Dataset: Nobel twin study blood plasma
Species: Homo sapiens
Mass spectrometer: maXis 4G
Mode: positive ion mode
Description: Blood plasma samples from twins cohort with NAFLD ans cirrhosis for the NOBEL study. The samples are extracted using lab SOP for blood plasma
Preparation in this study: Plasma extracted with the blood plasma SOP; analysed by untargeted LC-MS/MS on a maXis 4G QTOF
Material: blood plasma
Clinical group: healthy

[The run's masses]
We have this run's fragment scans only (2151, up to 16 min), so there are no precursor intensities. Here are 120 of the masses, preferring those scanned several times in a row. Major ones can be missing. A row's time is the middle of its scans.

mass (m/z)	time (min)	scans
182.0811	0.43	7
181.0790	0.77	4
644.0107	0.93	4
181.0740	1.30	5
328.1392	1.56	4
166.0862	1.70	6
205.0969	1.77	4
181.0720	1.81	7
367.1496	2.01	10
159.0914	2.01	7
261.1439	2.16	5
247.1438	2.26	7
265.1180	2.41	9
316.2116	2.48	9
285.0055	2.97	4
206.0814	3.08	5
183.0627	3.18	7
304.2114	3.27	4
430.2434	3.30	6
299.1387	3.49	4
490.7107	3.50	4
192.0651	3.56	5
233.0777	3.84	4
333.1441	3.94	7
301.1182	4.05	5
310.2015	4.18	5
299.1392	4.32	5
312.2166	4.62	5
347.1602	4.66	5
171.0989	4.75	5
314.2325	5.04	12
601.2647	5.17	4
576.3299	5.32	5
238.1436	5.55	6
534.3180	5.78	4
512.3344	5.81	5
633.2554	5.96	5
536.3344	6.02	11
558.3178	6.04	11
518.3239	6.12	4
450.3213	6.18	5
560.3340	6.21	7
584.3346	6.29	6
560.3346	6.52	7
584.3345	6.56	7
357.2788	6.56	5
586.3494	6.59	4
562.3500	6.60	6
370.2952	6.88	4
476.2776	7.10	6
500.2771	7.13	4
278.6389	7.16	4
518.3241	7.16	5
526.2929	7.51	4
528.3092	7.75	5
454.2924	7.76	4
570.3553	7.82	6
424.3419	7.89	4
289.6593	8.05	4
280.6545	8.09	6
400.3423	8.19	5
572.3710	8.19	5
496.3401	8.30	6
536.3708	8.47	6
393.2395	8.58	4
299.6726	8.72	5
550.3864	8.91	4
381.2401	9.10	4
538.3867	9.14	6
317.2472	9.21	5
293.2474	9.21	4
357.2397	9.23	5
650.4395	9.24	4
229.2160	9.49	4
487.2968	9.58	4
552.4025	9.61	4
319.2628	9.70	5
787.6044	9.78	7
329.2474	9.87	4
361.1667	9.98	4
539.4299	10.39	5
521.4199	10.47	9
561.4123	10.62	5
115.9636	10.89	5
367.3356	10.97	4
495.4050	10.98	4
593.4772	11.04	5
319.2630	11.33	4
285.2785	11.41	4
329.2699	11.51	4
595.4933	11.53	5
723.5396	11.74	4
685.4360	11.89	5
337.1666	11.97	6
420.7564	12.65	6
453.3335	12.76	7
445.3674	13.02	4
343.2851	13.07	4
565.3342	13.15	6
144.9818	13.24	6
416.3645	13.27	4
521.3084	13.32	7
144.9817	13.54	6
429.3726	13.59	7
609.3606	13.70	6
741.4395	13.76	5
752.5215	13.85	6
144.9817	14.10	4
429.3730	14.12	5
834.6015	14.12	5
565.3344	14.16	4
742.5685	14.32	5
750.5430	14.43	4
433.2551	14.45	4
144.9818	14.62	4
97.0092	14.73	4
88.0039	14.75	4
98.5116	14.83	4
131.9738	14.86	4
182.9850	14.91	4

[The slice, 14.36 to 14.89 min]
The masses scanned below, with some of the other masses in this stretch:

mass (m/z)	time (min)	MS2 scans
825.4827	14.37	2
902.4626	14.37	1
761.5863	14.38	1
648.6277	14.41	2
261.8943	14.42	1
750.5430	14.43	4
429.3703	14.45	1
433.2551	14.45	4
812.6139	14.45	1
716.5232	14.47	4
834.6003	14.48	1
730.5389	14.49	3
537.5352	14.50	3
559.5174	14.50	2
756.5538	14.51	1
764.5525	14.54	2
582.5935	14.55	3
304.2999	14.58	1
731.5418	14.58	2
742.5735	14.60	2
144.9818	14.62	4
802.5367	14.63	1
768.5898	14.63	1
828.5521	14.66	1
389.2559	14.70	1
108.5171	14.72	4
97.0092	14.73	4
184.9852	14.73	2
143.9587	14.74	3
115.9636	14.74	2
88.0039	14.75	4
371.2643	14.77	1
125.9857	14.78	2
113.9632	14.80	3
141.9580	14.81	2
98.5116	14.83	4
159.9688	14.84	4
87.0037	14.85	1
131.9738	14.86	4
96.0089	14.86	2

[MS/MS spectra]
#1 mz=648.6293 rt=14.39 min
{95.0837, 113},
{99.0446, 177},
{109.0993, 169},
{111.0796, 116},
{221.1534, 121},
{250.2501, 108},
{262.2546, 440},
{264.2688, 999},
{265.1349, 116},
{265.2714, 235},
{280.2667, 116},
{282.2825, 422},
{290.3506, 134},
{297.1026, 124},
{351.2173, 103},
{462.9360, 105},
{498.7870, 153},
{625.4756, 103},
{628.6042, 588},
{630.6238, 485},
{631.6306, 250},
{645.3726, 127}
Ion formula probably C42H82NO3+.

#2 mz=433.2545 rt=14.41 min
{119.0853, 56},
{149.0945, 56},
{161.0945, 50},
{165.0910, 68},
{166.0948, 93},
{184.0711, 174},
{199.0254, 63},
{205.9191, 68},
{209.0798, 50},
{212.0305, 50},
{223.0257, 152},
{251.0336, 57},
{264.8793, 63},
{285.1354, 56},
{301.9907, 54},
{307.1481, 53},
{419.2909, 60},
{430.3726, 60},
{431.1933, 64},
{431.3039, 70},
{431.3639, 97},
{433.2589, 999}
Low-mass fragments fit 165.0910 C10H13O2+, 119.0853 C9H11+. No confident formula. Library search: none.

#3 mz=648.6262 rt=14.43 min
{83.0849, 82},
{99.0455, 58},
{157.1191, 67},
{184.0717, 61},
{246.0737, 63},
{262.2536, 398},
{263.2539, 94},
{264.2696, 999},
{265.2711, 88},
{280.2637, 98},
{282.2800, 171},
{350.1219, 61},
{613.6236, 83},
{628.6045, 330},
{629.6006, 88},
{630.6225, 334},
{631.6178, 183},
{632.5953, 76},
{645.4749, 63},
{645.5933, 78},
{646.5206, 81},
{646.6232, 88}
Composition C42H82NO3+; not identified further. A better scan would help confirm this.

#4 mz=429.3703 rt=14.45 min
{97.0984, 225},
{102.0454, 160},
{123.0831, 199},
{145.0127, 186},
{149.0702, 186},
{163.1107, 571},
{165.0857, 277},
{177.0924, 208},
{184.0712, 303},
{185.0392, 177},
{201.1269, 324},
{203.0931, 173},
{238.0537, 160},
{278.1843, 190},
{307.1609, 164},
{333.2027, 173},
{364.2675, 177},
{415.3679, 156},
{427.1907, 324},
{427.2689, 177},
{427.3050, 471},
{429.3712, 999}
Low-mass fragments fit 145.0127 C5H5O5+. No confident formula. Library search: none.

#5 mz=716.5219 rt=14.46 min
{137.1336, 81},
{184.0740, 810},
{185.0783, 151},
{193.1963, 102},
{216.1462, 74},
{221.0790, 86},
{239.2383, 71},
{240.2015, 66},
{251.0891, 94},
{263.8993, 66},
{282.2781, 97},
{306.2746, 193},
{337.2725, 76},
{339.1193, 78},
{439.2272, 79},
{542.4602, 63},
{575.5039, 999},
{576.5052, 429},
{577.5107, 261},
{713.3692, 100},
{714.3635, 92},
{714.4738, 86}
Composition C39H75NO8P+; not identified further.

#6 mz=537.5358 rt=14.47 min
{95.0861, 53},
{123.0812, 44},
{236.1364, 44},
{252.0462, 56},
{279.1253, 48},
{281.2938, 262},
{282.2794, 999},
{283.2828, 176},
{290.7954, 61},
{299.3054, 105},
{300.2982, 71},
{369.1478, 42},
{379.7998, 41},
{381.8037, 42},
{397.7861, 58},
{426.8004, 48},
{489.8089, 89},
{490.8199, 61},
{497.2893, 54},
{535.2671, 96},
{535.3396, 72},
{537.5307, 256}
Ion formula probably C34H69N2O2+. A better scan would help confirm this.

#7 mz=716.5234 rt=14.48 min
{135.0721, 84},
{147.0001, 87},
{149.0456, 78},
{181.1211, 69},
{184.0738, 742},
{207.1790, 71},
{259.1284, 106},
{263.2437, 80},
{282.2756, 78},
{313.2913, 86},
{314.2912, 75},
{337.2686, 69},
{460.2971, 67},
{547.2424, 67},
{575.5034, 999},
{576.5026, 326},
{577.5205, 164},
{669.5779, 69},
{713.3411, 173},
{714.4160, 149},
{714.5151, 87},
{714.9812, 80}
Composition C39H75NO8P+; not identified further.

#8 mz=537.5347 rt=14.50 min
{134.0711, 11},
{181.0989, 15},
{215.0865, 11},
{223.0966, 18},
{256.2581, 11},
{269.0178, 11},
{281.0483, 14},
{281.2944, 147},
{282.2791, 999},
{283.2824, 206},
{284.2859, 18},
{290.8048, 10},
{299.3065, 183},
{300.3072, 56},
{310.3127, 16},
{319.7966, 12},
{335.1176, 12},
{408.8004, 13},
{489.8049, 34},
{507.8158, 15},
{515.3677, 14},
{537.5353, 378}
Ion C34H69N2O2+, likely [M+H]+ of C34H68N2O2; structure open. A better scan would help confirm this.
Peak formulas, by exact mass: 537.5353 precursor; 282.2791 C18H36NO+; 281.2944 C18H37N2+
Structure candidates for C34H68N2O2 [M+H]+, most likely first: N-[2-(hexadecanoylamino)ethyl]hexadecanamide, CCCCCCCCCCCCCCCC(=O)NCCNC(=O)CCCCCCCCCCCCCCC, p=23%; 2-hexyl-N-[2-(2-hexyldecanoylamino)ethyl]decanamide, CCCCCCCCC(CCCCCC)C(=O)NCCNC(=O)C(CCCCCC)CCCCCCCC, p=4%; something else, p=73%

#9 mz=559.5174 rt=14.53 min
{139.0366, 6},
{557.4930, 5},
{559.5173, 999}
Appears at about the same time as scan 8, and together they fit one molecule, C34H68N2O2, as [M+H]+ there and [M+Na]+ here. So this ion is probably C34H68N2NaO2+.

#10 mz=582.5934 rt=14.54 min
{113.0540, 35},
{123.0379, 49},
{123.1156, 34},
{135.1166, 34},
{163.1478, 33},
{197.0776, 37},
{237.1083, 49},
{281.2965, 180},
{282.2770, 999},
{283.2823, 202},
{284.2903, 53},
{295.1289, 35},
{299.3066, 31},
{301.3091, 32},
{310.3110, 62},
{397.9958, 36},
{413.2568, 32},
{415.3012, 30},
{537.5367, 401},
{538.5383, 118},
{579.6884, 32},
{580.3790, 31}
Ion formula probably C36H76N3O2+. A better scan would help confirm this.

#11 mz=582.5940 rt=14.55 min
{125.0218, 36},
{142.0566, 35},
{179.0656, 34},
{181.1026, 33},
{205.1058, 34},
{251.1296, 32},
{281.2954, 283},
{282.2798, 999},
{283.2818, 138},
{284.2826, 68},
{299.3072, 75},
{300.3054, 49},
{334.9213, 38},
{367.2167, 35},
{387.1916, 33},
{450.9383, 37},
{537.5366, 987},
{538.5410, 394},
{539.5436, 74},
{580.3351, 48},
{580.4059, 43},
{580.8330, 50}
Ion formula probably C36H76N3O2+. A better scan would help confirm this.

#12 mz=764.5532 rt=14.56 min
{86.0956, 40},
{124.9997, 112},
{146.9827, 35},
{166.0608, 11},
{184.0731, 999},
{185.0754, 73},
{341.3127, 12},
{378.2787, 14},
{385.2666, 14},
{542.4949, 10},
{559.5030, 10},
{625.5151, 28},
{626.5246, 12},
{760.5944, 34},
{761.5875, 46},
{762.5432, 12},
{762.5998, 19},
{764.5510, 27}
Ion formula probably C42H80NNaO7P+. This ion alone may not settle the call.

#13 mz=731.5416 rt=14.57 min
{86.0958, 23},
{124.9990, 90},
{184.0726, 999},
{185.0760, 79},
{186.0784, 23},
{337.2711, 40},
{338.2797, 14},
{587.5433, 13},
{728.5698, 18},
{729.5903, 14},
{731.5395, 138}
Likely the lipid PC 32:2 (C40H76NO8P, [M+H]+). What was isolated is the M+1 isotope of that ion.

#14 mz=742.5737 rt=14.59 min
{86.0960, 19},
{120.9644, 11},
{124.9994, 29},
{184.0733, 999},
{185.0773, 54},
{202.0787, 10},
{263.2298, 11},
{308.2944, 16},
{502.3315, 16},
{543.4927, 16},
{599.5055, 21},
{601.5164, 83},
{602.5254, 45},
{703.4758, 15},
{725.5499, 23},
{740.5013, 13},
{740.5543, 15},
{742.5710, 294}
[M+H]+ of PC O-34:3, C42H80NO7P (rule-based lipid annotation). Only the total of carbons and double bonds is known.
Peak formulas, by exact mass: 742.5710 precursor; 602.5254 C35H73NO4P+; 601.5164 C39H69O4+

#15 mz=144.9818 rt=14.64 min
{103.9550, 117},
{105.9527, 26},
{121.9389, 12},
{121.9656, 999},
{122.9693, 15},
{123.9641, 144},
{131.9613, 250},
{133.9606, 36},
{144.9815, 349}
Likely inorganic or metal-containing ion.

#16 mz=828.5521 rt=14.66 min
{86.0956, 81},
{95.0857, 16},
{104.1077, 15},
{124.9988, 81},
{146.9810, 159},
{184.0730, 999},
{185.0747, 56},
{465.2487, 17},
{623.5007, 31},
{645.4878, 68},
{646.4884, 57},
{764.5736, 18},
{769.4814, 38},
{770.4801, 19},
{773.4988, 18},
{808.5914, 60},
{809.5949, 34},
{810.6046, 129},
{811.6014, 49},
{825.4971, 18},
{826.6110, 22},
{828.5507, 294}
Likely the lipid PC 40:9 (C48H78NO8P, [M+H]+).
Peak formulas, by exact mass: 828.5507 precursor; 124.9988 C2H6O4P+; 86.0956 C5H12N+

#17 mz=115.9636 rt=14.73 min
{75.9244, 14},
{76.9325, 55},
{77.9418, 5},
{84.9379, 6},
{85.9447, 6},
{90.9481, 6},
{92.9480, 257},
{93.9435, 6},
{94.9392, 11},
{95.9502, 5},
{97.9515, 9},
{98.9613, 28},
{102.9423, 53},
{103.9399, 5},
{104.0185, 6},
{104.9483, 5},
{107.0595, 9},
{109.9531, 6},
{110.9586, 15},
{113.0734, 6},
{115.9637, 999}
Likely inorganic or metal-containing ion.

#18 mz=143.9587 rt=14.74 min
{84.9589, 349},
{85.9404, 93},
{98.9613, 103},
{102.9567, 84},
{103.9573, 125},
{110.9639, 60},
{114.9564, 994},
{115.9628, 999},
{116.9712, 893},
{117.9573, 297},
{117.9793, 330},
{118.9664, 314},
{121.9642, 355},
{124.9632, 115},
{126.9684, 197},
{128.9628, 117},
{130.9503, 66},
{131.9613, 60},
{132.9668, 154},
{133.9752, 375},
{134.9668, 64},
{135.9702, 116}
Likely inorganic or metal-containing ion.

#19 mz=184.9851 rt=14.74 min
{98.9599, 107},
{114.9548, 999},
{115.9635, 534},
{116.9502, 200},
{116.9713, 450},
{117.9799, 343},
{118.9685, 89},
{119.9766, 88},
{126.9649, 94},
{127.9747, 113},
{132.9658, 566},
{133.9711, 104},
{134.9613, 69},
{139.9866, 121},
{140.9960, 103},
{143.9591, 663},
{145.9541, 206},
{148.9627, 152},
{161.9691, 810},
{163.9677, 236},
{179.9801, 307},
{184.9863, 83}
Likely inorganic or metal-containing ion.

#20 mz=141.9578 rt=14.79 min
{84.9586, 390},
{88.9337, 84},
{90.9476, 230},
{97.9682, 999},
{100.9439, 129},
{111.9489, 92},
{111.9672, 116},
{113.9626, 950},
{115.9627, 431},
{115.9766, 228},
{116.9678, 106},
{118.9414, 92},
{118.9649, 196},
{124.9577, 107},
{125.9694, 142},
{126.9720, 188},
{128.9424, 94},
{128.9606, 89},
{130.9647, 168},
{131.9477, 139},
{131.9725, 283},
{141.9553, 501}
Likely inorganic or metal-containing ion.

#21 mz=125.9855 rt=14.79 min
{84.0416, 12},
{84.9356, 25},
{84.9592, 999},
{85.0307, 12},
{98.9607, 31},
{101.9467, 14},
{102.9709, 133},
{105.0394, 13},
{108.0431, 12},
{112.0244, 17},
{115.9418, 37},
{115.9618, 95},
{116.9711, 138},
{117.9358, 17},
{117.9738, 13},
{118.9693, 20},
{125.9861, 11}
Likely inorganic or metal-containing ion.

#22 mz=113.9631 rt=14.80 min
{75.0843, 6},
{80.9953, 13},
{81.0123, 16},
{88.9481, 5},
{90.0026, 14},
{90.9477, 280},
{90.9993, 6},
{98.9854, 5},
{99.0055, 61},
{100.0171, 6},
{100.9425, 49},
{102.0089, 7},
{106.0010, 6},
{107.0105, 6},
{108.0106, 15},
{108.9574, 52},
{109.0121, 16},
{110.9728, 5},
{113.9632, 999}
Likely inorganic or metal-containing ion.

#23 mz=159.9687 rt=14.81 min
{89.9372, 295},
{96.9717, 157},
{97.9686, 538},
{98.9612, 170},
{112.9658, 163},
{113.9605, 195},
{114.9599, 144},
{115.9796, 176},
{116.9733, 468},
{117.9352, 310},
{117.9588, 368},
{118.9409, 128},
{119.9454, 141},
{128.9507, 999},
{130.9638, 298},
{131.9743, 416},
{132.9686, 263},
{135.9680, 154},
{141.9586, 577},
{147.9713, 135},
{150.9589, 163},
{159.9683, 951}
Likely inorganic or metal-containing ion.

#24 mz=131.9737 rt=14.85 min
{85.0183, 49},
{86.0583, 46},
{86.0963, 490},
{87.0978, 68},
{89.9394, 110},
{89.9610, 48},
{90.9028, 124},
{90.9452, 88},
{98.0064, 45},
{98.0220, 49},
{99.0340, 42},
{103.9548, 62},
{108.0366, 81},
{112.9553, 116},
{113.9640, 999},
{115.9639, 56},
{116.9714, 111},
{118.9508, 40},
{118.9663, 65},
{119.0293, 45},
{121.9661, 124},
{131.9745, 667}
Likely inorganic or metal-containing ion.

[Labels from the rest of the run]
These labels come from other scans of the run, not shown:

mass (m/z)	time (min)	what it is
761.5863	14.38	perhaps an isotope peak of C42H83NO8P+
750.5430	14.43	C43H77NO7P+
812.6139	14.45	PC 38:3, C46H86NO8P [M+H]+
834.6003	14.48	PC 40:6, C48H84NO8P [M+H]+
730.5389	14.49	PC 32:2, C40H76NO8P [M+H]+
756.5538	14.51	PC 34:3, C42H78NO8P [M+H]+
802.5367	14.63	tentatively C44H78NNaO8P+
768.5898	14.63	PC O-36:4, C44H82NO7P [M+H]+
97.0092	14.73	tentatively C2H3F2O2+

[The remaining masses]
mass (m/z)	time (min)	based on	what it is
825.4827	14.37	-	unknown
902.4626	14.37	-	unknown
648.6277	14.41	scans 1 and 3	tentatively C42H82NO3+
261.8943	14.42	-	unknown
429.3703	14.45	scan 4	unknown
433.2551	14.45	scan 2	unknown
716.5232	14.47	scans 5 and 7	probably C39H75NO8P+
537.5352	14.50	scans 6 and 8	probably C34H68N2O2 [M+H]+
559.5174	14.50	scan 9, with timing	probably [M+Na]+ of the molecule that gives 537.5352 (C34H68N2O2)
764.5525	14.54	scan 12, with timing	probably [M+Na]+ of the molecule that gives 742.5735 (PC O-34:3)
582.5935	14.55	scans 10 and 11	tentatively C36H76N3O2+
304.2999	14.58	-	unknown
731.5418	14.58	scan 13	perhaps an isotope peak of C40H77NO8P+
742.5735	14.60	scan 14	PC O-34:3, C42H80NO7P [M+H]+
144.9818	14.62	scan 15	probably an inorganic or metal-containing ion
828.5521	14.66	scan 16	likely PC 40:9, C48H78NO8P [M+H]+
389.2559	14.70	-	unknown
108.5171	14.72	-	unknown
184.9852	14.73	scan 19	probably an inorganic or metal-containing ion
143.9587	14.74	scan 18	probably an inorganic or metal-containing ion
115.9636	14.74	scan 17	probably an inorganic or metal-containing ion
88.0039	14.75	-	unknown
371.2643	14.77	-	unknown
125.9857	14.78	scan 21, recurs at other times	probably an inorganic or metal-containing ion (perhaps background, or a peak's tail)
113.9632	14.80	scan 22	probably an inorganic or metal-containing ion
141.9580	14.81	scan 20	probably an inorganic or metal-containing ion
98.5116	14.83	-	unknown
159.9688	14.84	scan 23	probably an inorganic or metal-containing ion
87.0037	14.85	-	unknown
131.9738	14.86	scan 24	probably an inorganic or metal-containing ion
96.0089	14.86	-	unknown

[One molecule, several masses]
- At 14.50 min, 2 masses probably come from one molecule, C34H68N2O2: 537.5352 [M+H]+ and 559.5174 [M+Na]+.
- At 14.60 min, 2 masses probably come from one molecule, PC O-34:3 (C42H80NO7P): 742.5735 [M+H]+ and 764.5525 [M+Na]+.